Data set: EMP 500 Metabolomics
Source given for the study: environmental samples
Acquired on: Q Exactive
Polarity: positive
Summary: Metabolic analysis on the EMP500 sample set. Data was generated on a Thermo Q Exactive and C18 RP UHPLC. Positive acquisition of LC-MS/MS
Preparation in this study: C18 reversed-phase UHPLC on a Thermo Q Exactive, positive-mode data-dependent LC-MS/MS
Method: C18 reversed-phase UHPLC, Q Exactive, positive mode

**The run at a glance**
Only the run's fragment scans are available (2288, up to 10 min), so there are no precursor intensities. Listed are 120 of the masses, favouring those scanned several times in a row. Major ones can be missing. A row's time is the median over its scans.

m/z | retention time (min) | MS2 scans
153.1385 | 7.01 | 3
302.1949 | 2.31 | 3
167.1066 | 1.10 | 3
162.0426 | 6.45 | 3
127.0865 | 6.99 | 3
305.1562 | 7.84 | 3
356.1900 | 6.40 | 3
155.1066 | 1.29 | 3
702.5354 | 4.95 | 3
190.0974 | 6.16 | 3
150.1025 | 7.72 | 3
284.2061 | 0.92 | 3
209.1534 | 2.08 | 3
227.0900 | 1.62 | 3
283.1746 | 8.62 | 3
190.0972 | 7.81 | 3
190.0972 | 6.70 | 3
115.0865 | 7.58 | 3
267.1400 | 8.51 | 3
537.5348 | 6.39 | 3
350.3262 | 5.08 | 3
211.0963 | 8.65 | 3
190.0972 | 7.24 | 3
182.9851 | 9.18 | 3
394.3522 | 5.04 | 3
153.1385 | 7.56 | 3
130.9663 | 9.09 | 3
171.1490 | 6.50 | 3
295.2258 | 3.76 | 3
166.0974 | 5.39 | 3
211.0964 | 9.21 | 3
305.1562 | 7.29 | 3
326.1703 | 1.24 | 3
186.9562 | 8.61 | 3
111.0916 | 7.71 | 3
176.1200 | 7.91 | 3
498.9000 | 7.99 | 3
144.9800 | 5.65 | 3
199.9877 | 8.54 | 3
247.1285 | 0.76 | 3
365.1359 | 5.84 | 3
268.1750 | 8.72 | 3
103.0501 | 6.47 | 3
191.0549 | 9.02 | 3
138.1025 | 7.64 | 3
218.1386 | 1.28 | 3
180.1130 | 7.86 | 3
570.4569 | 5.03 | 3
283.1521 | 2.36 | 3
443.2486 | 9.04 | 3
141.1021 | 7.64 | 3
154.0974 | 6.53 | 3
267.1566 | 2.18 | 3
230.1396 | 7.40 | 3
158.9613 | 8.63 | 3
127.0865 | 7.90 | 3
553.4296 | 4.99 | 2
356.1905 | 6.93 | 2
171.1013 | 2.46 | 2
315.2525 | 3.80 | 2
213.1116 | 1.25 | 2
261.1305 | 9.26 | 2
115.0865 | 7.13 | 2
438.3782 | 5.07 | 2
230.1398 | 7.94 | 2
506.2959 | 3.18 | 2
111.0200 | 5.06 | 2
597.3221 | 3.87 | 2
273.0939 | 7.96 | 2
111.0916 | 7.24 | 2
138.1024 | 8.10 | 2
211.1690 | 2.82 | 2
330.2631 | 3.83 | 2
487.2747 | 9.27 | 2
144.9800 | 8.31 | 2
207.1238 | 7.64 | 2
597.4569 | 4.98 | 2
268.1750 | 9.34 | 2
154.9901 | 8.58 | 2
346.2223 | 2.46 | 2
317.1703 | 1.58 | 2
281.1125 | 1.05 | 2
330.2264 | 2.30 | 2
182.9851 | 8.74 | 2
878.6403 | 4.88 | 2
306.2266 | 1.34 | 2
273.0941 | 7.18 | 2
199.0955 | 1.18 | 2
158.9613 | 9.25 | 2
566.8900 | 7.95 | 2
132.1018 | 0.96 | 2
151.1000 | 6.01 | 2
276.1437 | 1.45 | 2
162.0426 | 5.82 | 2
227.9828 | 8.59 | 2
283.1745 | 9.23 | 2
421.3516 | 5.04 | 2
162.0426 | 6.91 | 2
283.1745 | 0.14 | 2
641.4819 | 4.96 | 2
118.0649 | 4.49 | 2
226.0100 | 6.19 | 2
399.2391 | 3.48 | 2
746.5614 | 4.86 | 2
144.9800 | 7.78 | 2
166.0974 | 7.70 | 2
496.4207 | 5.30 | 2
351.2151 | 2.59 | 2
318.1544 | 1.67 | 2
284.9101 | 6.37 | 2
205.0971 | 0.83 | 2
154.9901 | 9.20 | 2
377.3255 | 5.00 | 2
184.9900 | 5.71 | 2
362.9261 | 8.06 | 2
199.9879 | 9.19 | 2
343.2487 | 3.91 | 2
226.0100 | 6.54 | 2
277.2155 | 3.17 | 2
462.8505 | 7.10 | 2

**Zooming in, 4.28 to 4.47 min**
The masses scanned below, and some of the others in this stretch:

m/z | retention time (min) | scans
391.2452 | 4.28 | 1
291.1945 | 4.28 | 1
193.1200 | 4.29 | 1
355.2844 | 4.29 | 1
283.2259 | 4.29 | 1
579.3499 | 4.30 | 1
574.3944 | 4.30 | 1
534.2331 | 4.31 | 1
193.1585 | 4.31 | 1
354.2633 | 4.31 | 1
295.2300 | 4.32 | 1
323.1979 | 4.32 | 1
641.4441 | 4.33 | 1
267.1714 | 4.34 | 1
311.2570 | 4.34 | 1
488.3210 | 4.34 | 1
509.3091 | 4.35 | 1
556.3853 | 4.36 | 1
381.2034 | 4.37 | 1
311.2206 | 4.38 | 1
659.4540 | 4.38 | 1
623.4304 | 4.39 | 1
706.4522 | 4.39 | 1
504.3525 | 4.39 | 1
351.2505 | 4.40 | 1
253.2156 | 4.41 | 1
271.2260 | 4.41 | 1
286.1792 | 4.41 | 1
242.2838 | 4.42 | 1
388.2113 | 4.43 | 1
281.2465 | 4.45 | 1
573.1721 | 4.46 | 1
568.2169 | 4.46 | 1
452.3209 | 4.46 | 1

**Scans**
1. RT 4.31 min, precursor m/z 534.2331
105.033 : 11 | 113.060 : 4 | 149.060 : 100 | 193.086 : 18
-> C27H36NO10+; most likely C27H32O10 as [M+NH4]+. No structure assigned. Confidence 0.94. Class: Benzene and substituted derivatives.
Structure candidates for C27H32O10 [M+NH4]+, most likely first: 0.17 O=C(CCCC(=O)OCCOCCOC(=O)c1ccccc1)OCCOCCOC(=O)c1ccccc1 (in silico); 0.03 CC(CC(=O)OCCOCCOC(=O)c1ccccc1)C(=O)OCCOCCOC(=O)c1ccccc1 (in silico); 0.80 not listed
Annotated peaks: 193.086: C11H13O3+; 149.060: C9H9O2+; 113.060: C6H9O2+; 105.033: C7H5O+

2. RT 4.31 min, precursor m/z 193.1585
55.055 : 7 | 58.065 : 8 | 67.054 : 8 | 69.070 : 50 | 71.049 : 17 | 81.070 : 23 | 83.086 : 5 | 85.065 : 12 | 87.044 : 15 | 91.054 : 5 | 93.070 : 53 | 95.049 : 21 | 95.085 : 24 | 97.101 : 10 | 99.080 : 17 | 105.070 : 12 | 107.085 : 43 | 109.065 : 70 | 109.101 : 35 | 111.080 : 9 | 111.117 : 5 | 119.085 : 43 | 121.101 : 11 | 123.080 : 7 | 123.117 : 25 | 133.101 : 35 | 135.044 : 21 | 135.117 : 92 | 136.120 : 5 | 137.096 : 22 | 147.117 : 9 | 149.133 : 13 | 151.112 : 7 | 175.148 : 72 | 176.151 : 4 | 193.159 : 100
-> Level 3: related to the [M+H-2H2O]+ ion of 12-Hydroxy lauric acid, O=C(O)CCCCCCCCCCCO, with +C (+12.0000 Da). That gives C13H21O+. Treat the relationship as a lead only.
Annotated peaks: 193.159: precursor; 175.148: C13H19+ loss of H2O; 151.112: C10H15O+ loss of C3H6; 149.133: C11H17+ loss of C2H4O; 147.117: C11H15+ loss of C2H6O; 137.096: C9H13O+ loss of C4H8; 135.117: C10H15+ loss of C3H6O; 133.101: C10H13+ loss of C3H8O; 123.117: C9H15+ loss of C4H6O; 123.080: C8H11O+ loss of C5H10; 121.101: C9H13+ loss of C4H8O; 119.085: C9H11+ loss of C4H10O; 111.117: C8H15+ loss of C5H6O; 111.080: C7H11O+ loss of C6H10; 109.101: C8H13+ loss of C5H8O; 109.065: C7H9O+ loss of C6H12; 107.085: C8H11+ loss of C5H10O; 105.070: C8H9+ loss of C5H12O; 99.080: C6H11O+ loss of C7H10; 97.101: C7H13+ loss of C6H8O; 95.085: C7H11+ loss of C6H10O; 95.049: C6H7O+ loss of C7H14; 93.070: C7H9+ loss of C6H12O; 91.054: C7H7+ loss of C6H14O; 85.065: C5H9O+ loss of C8H12; 83.086: C6H11+ loss of C7H10O; 81.070: C6H9+ loss of C7H12O; 71.049: C4H7O+ loss of C9H14; 69.070: C5H9+ loss of C8H12O; 67.054: C5H7+ loss of C8H14O; 55.055: C4H7+ loss of C9H14O

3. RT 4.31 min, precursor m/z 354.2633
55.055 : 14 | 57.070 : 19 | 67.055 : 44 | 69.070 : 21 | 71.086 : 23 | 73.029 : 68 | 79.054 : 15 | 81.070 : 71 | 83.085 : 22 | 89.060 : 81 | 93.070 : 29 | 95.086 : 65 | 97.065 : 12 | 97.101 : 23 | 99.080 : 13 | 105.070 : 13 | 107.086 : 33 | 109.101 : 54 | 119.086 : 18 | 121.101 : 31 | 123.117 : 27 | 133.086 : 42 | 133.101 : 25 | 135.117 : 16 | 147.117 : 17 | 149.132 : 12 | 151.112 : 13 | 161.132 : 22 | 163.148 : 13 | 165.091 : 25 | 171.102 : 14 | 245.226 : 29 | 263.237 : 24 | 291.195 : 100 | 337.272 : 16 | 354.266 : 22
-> C20H36NO4+; most likely C20H32O4 as [M+NH4]+. No structure assigned. Confidence 0.73.
Annotated peaks: 354.266: precursor; 291.195: C18H27O3+; 263.237: C18H31O+ loss of C2H5NO3; 245.226: C18H29+ loss of C2H7NO4; 171.102: C9H15O3+ loss of C11H21NO; 165.091: C10H13O2+ loss of C10H23NO2; 163.148: C12H19+ loss of C8H17NO4; 161.132: C12H17+ loss of C8H19NO4; 151.112: C10H15O+; 149.132: C11H17+; 147.117: C11H15+; 135.117: C10H15+; 133.101: C10H13+; 123.117: C9H15+; 121.101: C9H13+; 119.086: C9H11+; 109.101: C8H13+; 107.086: C8H11+; 105.070: C8H9+; 99.080: C6H11O+; 97.101: C7H13+; 97.065: C6H9O+; 95.086: C7H11+; 93.070: C7H9+; 83.085: C6H11+; 81.070: C6H9+; 79.054: C6H7+; 73.029: C3H5O2+; 71.086: C5H11+; 69.070: C5H9+; 67.055: C5H7+; 57.070: C4H9+; 55.055: C4H7+

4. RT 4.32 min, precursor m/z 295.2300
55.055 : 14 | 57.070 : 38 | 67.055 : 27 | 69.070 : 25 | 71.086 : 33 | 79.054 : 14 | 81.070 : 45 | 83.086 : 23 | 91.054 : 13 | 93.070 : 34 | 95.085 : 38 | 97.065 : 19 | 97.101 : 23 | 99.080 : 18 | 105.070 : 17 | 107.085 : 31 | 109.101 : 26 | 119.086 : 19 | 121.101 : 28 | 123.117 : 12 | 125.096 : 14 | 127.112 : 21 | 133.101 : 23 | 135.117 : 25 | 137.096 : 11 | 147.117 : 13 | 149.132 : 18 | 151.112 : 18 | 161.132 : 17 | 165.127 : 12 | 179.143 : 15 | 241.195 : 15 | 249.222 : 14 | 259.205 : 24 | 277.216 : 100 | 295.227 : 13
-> Fragments with one fitting formula: 95.085 C7H11+, 93.070 C7H9+, 91.054 C7H7+, 83.086 C6H11+, 81.070 C6H9+, 79.054 C6H7+, 71.086 C5H11+, 69.070 C5H9+, 67.055 C5H7+, 57.070 C4H9+, 55.055 C4H7+.

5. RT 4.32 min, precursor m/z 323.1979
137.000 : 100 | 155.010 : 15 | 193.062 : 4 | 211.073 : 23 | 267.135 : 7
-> [M+H]+ of C15H31O5P, probably butyl 3-dibutoxyphosphorylpropanoate, CCCCOC(=O)CCP(=O)(OCCCC)OCCCC. Confidence 0.73. Class: Organic phosphonic acids and derivatives.
Structure candidates for C15H31O5P [M+H]+, most likely first: 0.73 butyl 3-dibutoxyphosphorylpropanoate, CCCCOC(=O)CCP(=O)(OCCCC)OCCCC; 0.27 not listed
Annotated peaks: 267.135: C11H24O5P+ loss of C4H8; 211.073: C7H16O5P+ loss of C8H16; 193.062: C7H14O4P+ loss of C8H18O; 155.010: C3H8O5P+ loss of C12H24; 137.000: C3H6O4P+ loss of C12H26O

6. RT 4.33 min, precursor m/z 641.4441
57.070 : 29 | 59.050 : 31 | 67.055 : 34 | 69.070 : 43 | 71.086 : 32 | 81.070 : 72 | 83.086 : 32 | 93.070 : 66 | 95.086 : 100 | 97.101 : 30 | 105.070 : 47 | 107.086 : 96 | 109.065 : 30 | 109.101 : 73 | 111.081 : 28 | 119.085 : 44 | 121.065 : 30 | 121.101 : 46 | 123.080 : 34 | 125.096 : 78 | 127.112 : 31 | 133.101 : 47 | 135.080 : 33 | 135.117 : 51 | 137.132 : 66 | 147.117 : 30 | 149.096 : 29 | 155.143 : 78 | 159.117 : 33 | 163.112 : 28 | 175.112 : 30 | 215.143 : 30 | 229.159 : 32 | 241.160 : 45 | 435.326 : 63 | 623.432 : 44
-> Losses from the precursor: H2O to 623.432. Fragments with one fitting formula: 163.112 C11H15O+, 159.117 C12H15+, 155.143 C10H19O+, 149.096 C10H13O+, 147.117 C11H15+, 137.132 C10H17+, 135.117 C10H15+, 135.080 C9H11O+, 133.101 C10H13+, 127.112 C8H15O+, 125.096 C8H13O+, 123.080 C8H11O+, 121.101 C9H13+, 121.065 C8H9O+, 119.085 C9H11+, 111.081 C7H11O+, 109.101 C8H13+, 109.065 C7H9O+, 107.086 C8H11+, 105.070 C8H9+, 97.101 C7H13+, 95.086 C7H11+, 93.070 C7H9+, 83.086 C6H11+, 81.070 C6H9+, 71.086 C5H11+, 69.070 C5H9+, 67.055 C5H7+, 59.050 C3H7O+, 57.070 C4H9+. Candidate ion formulas, none certain: C38H62N2O4P+, score 0.10.

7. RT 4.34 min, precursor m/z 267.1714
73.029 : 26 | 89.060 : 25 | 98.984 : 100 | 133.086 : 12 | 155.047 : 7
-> Candidate ion formulas, none certain: C12H28O4P+, score 0.62. Top candidate: [M+H]+ of C12H27O4P. If C12H28O4P+: fragment formulas: 155.047 C4H12O4P+, 98.984 H4O4P+.

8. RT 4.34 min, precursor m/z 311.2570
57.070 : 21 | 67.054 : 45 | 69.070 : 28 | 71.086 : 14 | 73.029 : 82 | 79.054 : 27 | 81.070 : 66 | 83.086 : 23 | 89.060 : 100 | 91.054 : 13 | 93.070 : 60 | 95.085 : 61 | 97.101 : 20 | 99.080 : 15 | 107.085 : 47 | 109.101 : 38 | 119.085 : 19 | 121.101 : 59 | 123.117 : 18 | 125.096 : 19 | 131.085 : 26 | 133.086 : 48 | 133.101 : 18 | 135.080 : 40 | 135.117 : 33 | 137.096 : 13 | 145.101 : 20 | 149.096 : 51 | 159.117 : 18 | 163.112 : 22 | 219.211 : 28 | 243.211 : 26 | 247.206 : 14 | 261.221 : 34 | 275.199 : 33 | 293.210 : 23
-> Ion formula probably C19H35O3+. Confidence 0.59.
Annotated peaks: 261.221: C18H29O+; 247.206: C17H27O+; 243.211: C18H27+; 219.211: C16H27+ loss of C3H8O3; 163.112: C11H15O+; 159.117: C12H15+; 149.096: C10H13O+; 145.101: C11H13+; 137.096: C9H13O+ loss of C10H22O2; 135.117: C10H15+ loss of C9H20O3; 135.080: C9H11O+; 133.101: C10H13+; 131.085: C10H11+; 125.096: C8H13O+ loss of C11H22O2; 123.117: C9H15+ loss of C10H20O3; 121.101: C9H13+ loss of C10H22O3; 119.085: C9H11+; 109.101: C8H13+; 107.085: C8H11+; 99.080: C6H11O+; 97.101: C7H13+; 95.085: C7H11+; 93.070: C7H9+; 91.054: C7H7+; 83.086: C6H11+; 81.070: C6H9+; 79.054: C6H7+; 73.029: C3H5O2+; 71.086: C5H11+; 69.070: C5H9+; 67.054: C5H7+; 57.070: C4H9+

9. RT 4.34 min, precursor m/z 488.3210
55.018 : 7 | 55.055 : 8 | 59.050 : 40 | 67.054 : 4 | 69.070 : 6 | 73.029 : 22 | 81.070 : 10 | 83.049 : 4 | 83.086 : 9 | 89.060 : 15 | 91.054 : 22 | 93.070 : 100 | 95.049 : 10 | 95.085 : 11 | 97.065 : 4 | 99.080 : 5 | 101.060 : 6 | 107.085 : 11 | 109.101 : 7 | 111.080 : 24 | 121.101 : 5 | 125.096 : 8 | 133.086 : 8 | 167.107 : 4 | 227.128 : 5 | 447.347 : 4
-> Ion formula probably C25H46NO8+. Another ion of the same compound would help confirm this. Confidence 0.53.
Annotated peaks: 227.128: C12H19O4+; 167.107: C10H15O2+; 133.086: C6H13O3+; 125.096: C8H13O+; 121.101: C9H13+; 111.080: C7H11O+; 109.101: C8H13+; 107.085: C8H11+; 101.060: C5H9O2+; 99.080: C6H11O+; 97.065: C6H9O+; 95.085: C7H11+; 95.049: C6H7O+; 93.070: C7H9+; 91.054: C7H7+; 89.060: C4H9O2+; 83.086: C6H11+; 83.049: C5H7O+; 81.070: C6H9+; 73.029: C3H5O2+; 69.070: C5H9+; 67.054: C5H7+; 59.050: C3H7O+; 55.055: C4H7+; 55.018: C3H3O+

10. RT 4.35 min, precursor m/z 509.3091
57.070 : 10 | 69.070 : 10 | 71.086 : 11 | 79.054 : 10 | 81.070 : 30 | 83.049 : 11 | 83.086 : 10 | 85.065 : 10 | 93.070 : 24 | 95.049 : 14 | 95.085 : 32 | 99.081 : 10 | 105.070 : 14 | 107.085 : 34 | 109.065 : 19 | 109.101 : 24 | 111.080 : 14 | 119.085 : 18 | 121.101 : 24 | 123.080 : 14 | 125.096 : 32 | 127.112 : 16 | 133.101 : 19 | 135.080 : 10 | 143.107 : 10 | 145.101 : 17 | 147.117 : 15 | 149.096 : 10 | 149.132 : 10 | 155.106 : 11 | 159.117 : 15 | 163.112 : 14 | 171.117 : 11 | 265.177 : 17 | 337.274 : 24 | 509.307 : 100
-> Ion formula probably C26H46NaO8+. Another ion of the same compound would help confirm this. Confidence 0.66.
Annotated peaks: 509.307: precursor; 337.274: C21H37O3+ loss of C5H9NaO5; 265.177: C14H26NaO3+; 171.117: C13H15+; 163.112: C11H15O+; 159.117: C12H15+; 155.106: C9H15O2+; 149.132: C11H17+; 149.096: C10H13O+; 147.117: C11H15+; 145.101: C11H13+; 143.107: C8H15O2+; 135.080: C9H11O+; 133.101: C10H13+; 127.112: C8H15O+; 125.096: C8H13O+; 123.080: C8H11O+; 121.101: C9H13+; 119.085: C9H11+; 111.080: C7H11O+; 109.101: C8H13+; 109.065: C7H9O+; 107.085: C8H11+; 105.070: C8H9+; 99.081: C6H11O+; 95.085: C7H11+; 95.049: C6H7O+; 93.070: C7H9+; 85.065: C5H9O+; 83.086: C6H11+; 83.049: C5H7O+; 81.070: C6H9+; 79.054: C6H7+; 71.086: C5H11+; 69.070: C5H9+; 57.070: C4H9+

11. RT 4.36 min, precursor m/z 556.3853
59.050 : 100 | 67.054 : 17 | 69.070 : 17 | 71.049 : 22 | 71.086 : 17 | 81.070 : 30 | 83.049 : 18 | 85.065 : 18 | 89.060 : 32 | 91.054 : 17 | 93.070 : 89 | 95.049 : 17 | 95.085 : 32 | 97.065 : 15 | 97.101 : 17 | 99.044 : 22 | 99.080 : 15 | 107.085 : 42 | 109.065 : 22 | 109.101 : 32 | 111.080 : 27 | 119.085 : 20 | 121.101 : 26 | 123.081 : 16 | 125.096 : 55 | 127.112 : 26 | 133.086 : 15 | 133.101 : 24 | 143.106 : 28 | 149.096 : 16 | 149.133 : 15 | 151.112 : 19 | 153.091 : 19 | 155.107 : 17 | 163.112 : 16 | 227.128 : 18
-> C30H54NO8+; most likely C30H50O8 as [M+NH4]+. No structure assigned. Another ion of the same compound would help confirm this. Confidence 0.72.
Annotated peaks: 227.128: C12H19O4+; 163.112: C11H15O+; 155.107: C9H15O2+; 153.091: C9H13O2+; 151.112: C10H15O+; 149.133: C11H17+; 149.096: C10H13O+; 143.106: C8H15O2+; 133.101: C10H13+; 127.112: C8H15O+; 125.096: C8H13O+; 123.081: C8H11O+; 121.101: C9H13+; 119.085: C9H11+; 111.080: C7H11O+; 109.101: C8H13+; 109.065: C7H9O+; 107.085: C8H11+; 99.080: C6H11O+; 99.044: C5H7O2+; 97.101: C7H13+; 97.065: C6H9O+; 95.085: C7H11+; 95.049: C6H7O+; 93.070: C7H9+; 91.054: C7H7+; 85.065: C5H9O+; 83.049: C5H7O+; 81.070: C6H9+; 71.086: C5H11+; 71.049: C4H7O+; 69.070: C5H9+; 67.054: C5H7+; 59.050: C3H7O+

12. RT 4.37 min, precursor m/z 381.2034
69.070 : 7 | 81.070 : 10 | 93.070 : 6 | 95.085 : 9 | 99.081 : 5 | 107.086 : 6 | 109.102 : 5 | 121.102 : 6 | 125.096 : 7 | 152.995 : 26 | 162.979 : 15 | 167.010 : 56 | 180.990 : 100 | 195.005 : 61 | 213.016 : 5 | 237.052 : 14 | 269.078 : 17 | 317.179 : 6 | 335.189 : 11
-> Ion formula probably C17H34O7P+. Confidence 0.51.
Annotated peaks: 269.078: C9H18O7P+ loss of C8H16; 237.052: C8H14O6P+ loss of C9H20O; 213.016: C5H10O7P+ loss of C12H24; 195.005: C5H8O6P+ loss of C12H26O; 180.990: C4H6O6P+; 167.010: C4H8O5P+; 162.979: C4H4O5P+; 152.995: C3H6O5P+; 125.096: C8H13O+; 121.102: C9H13+; 109.102: C8H13+; 107.086: C8H11+; 99.081: C6H11O+; 95.085: C7H11+; 93.070: C7H9+; 81.070: C6H9+; 69.070: C5H9+

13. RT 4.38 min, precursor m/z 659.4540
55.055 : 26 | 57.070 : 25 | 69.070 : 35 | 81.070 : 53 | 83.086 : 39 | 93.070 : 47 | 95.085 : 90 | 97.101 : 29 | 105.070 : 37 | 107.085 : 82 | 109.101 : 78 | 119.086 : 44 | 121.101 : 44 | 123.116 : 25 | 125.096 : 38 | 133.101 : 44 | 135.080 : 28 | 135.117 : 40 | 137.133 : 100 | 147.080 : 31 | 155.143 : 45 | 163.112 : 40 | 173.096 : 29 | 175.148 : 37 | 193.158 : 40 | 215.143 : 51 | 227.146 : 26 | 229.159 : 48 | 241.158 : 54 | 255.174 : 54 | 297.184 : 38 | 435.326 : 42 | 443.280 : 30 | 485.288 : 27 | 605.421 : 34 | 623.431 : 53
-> Ion formula probably C39H63O8+. Another ion of the same compound would help confirm this. Confidence 0.61.
Annotated peaks: 623.431: C39H59O6+ loss of 2 H2O; 605.421: C39H57O5+ loss of 3 H2O; 485.288: C29H41O6+ loss of C10H22O2; 443.280: C27H39O5+; 435.326: C30H43O2+; 297.184: C20H25O2+; 255.174: C18H23O+; 241.158: C17H21O+; 229.159: C16H21O+; 215.143: C15H19O+; 193.158: C13H21O+; 175.148: C13H19+; 173.096: C12H13O+; 163.112: C11H15O+; 155.143: C10H19O+; 147.080: C10H11O+; 137.133: C10H17+; 135.117: C10H15+; 135.080: C9H11O+; 133.101: C10H13+; 125.096: C8H13O+; 123.116: C9H15+; 121.101: C9H13+; 119.086: C9H11+; 109.101: C8H13+; 107.085: C8H11+; 105.070: C8H9+; 97.101: C7H13+; 95.085: C7H11+; 93.070: C7H9+; 83.086: C6H11+; 81.070: C6H9+; 69.070: C5H9+; 57.070: C4H9+; 55.055: C4H7+

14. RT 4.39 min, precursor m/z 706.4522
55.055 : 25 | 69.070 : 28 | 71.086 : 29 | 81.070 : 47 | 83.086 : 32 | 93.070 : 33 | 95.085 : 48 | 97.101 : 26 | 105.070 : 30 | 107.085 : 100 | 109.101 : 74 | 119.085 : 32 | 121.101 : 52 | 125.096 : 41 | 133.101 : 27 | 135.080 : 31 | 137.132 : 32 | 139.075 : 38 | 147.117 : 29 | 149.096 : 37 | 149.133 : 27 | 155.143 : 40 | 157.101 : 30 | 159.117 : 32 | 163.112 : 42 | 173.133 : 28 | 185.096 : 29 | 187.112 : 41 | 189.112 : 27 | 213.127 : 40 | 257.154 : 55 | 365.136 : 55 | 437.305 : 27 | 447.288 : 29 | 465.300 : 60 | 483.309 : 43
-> Fragments with one fitting formula: 173.133 C13H17+, 163.112 C11H15O+, 159.117 C12H15+, 157.101 C12H13+, 155.143 C10H19O+, 149.133 C11H17+, 149.096 C10H13O+, 147.117 C11H15+, 139.075 C8H11O2+, 137.132 C10H17+, 135.080 C9H11O+, 133.101 C10H13+, 125.096 C8H13O+, 121.101 C9H13+, 119.085 C9H11+, 109.101 C8H13+, 107.085 C8H11+, 105.070 C8H9+, 97.101 C7H13+, 95.085 C7H11+, 93.070 C7H9+, 83.086 C6H11+, 81.070 C6H9+, 71.086 C5H11+, 69.070 C5H9+, 55.055 C4H7+.

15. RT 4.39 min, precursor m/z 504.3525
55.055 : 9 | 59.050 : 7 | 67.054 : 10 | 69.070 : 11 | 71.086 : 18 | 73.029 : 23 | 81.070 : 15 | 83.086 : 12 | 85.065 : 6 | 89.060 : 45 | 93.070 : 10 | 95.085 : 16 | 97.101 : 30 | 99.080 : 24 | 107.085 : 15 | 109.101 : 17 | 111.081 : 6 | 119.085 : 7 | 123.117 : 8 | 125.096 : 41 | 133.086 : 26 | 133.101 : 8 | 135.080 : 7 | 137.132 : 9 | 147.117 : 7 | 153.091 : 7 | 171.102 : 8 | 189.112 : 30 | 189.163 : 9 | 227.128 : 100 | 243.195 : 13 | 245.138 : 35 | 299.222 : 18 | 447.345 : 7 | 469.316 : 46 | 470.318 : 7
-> Ion formula probably C26H50NO8+.
Annotated peaks: 469.316: C26H45O7+ loss of H2O + NH3; 299.222: C17H31O4+; 245.138: C12H21O5+; 243.195: C14H27O3+; 227.128: C12H19O4+; 189.163: C14H21+; 189.112: C9H17O4+; 171.102: C9H15O3+; 153.091: C9H13O2+; 147.117: C11H15+; 137.132: C10H17+; 135.080: C9H11O+; 133.101: C10H13+; 133.086: C6H13O3+; 125.096: C8H13O+; 123.117: C9H15+; 119.085: C9H11+; 111.081: C7H11O+; 109.101: C8H13+; 107.085: C8H11+; 99.080: C6H11O+; 97.101: C7H13+; 95.085: C7H11+; 93.070: C7H9+; 89.060: C4H9O2+; 85.065: C5H9O+; 83.086: C6H11+; 81.070: C6H9+; 73.029: C3H5O2+; 71.086: C5H11+; 69.070: C5H9+; 67.054: C5H7+; 59.050: C3H7O+; 55.055: C4H7+

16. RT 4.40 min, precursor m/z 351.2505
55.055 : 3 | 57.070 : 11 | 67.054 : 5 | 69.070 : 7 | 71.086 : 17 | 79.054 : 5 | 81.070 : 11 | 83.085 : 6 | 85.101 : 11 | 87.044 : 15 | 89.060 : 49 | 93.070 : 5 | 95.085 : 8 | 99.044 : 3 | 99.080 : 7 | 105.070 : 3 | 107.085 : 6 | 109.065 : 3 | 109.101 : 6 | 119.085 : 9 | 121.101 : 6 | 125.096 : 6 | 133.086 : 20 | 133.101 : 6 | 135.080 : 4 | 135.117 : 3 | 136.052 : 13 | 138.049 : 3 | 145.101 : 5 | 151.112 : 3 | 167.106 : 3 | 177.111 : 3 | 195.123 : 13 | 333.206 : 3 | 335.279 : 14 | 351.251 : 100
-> Ion formula probably C19H36NaO4+. Another ion of the same compound would help confirm this. Confidence 0.88.
Annotated peaks: 351.251: precursor; 167.106: C10H15O2+; 151.112: C10H15O+; 145.101: C11H13+; 135.117: C10H15+; 135.080: C9H11O+; 133.101: C10H13+; 125.096: C8H13O+; 121.101: C9H13+; 119.085: C9H11+; 109.101: C8H13+; 109.065: C7H9O+; 107.085: C8H11+; 105.070: C8H9+; 99.080: C6H11O+; 99.044: C5H7O2+; 95.085: C7H11+; 93.070: C7H9+; 87.044: C4H7O2+; 85.101: C6H13+; 83.085: C6H11+; 81.070: C6H9+; 79.054: C6H7+; 71.086: C5H11+; 69.070: C5H9+; 67.054: C5H7+; 57.070: C4H9+; 55.055: C4H7+

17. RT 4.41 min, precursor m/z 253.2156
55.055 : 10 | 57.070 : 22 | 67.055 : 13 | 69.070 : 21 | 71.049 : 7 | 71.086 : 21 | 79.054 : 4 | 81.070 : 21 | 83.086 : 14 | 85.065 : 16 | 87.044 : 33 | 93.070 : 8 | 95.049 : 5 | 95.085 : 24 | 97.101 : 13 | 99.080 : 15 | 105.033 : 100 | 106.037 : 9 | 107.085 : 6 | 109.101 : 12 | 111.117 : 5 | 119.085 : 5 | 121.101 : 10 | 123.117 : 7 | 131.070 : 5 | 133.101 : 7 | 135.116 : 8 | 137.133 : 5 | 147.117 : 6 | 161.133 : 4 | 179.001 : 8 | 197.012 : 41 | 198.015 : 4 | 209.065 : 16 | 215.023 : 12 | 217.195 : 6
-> Ion formula probably C16H29O2+. Confidence 0.78.
Annotated peaks: 217.195: C16H25+ loss of 2 H2O; 137.133: C10H17+ loss of C6H12O2; 135.116: C10H15+ loss of C6H14O2; 133.101: C10H13+; 123.117: C9H15+ loss of C7H14O2; 121.101: C9H13+ loss of C7H16O2; 119.085: C9H11+; 111.117: C8H15+ loss of C8H14O2; 109.101: C8H13+ loss of C8H16O2; 107.085: C8H11+ loss of C8H18O2; 99.080: C6H11O+ loss of C10H18O; 97.101: C7H13+ loss of C9H16O2; 95.085: C7H11+ loss of C9H18O2; 95.049: C6H7O+ loss of C10H22O; 93.070: C7H9+ loss of C9H20O2; 87.044: C4H7O2+ loss of C12H22; 85.065: C5H9O+ loss of C11H20O; 83.086: C6H11+ loss of C10H18O2; 81.070: C6H9+ loss of C10H20O2; 79.054: C6H7+ loss of C10H22O2; 71.086: C5H11+ loss of C11H18O2; 71.049: C4H7O+ loss of C12H22O; 69.070: C5H9+ loss of C11H20O2; 67.055: C5H7+ loss of C11H22O2; 57.070: C4H9+ loss of C12H20O2; 55.055: C4H7+ loss of C12H22O2

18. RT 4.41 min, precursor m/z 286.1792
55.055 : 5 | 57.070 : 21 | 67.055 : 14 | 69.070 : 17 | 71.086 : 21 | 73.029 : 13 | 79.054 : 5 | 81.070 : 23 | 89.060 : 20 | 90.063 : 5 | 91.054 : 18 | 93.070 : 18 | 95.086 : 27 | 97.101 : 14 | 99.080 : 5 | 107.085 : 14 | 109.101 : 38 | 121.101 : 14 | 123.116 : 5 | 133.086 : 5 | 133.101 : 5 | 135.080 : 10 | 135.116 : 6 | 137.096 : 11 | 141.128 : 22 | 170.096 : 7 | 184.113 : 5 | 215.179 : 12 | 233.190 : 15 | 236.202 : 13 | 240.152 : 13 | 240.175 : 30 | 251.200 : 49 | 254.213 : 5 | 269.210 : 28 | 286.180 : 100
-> Ion formula probably C18H24NO2+. This spectrum alone may not be enough to confirm it. Confidence 0.63.
Annotated peaks: 286.180: precursor; 240.175: C17H22N+ loss of CH2O2; 240.152: C17H20O+•; 215.179: C16H23+ loss of C2HNO2; 170.096: C12H12N+ loss of C6H12O2; 141.128: C9H17O+ loss of C9H7NO; 137.096: C9H13O+ loss of C9H11NO; 135.116: C10H15+ loss of C8H9NO2; 135.080: C9H11O+ loss of C9H13NO; 133.101: C10H13+ loss of C8H11NO2; 123.116: C9H15+ loss of C9H9NO2; 121.101: C9H13+ loss of C9H11NO2; 109.101: C8H13+ loss of C10H11NO2; 107.085: C8H11+ loss of C10H13NO2; 99.080: C6H11O+ loss of C12H13NO; 97.101: C7H13+ loss of C11H11NO2; 95.086: C7H11+ loss of C11H13NO2; 93.070: C7H9+ loss of C11H15NO2; 91.054: C7H7+ loss of C11H17NO2; 81.070: C6H9+; 79.054: C6H7+; 73.029: C3H5O2+; 71.086: C5H11+; 69.070: C5H9+; 67.055: C5H7+; 57.070: C4H9+; 55.055: C4H7+

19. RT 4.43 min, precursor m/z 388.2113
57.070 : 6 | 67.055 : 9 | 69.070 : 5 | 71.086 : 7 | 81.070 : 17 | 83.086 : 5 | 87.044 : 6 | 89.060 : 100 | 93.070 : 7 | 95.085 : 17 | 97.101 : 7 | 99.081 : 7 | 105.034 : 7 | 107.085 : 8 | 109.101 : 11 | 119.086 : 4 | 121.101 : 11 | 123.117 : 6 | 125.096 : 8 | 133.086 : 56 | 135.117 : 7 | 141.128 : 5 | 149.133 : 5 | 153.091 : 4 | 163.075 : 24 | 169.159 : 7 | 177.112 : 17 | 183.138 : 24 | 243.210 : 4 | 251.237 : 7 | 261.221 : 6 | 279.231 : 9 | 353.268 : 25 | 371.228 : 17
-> Ion formula probably C22H30NO5+. A better scan would help confirm this. Confidence 0.74.
Annotated peaks: 243.210: C18H27+ loss of C4H3NO5; 183.138: C11H19O2+; 169.159: C11H21O+; 163.075: C10H11O2+; 153.091: C9H13O2+; 149.133: C11H17+; 141.128: C9H17O+; 135.117: C10H15+; 125.096: C8H13O+; 123.117: C9H15+; 121.101: C9H13+; 119.086: C9H11+; 109.101: C8H13+; 107.085: C8H11+; 105.034: C7H5O+; 99.081: C6H11O+; 97.101: C7H13+; 95.085: C7H11+; 93.070: C7H9+; 87.044: C4H7O2+; 83.086: C6H11+; 81.070: C6H9+; 71.086: C5H11+; 69.070: C5H9+; 67.055: C5H7+; 57.070: C4H9+

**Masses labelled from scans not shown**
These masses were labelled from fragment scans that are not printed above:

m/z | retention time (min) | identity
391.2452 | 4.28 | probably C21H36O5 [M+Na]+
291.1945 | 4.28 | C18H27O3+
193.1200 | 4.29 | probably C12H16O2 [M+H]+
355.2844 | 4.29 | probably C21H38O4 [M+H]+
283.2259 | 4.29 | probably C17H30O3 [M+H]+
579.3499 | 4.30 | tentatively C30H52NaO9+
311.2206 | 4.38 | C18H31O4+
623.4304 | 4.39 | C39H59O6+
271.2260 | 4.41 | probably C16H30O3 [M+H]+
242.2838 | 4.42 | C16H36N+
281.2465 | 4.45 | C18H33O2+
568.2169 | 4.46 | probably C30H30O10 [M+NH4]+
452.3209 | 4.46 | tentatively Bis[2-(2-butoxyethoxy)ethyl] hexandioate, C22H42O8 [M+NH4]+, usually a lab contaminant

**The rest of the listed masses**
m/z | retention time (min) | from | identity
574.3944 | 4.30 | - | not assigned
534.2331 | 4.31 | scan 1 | probably C27H32O10 [M+NH4]+
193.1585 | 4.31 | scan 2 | C13H21O+
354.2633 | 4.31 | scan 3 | probably C20H32O4 [M+NH4]+
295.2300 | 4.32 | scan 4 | not assigned
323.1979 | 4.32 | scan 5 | likely butyl 3-dibutoxyphosphorylpropanoate, C15H31O5P [M+H]+, usually a lab contaminant
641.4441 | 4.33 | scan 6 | not assigned
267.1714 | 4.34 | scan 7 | not assigned
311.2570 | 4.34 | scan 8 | tentatively C19H35O3+
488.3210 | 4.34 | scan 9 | tentatively C25H46NO8+
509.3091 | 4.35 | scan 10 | tentatively C26H46NaO8+
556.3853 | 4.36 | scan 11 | probably C30H50O8 [M+NH4]+
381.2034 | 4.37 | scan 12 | tentatively C17H34O7P+
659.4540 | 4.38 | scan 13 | tentatively C39H63O8+
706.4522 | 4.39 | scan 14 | not assigned
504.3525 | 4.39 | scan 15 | tentatively C26H50NO8+
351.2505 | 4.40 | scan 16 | tentatively C19H36NaO4+
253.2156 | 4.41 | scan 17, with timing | probably [M+H-H2O]+ of the molecule that gives 271.2260 (C16H30O3)
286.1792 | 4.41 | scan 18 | tentatively C18H24NO2+
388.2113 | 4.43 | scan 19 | tentatively C22H30NO5+
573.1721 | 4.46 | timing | probably [M+Na]+ of the molecule that gives 568.2169 (C30H30O10)

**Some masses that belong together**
- At 4.41 min, 2 masses probably come from one molecule, C16H30O3: 271.2260 [M+H]+ and 253.2156 [M+H-H2O]+.
- At 4.46 min, 2 masses probably come from one molecule, C30H30O10: 568.2169 [M+NH4]+ and 573.1721 [M+Na]+.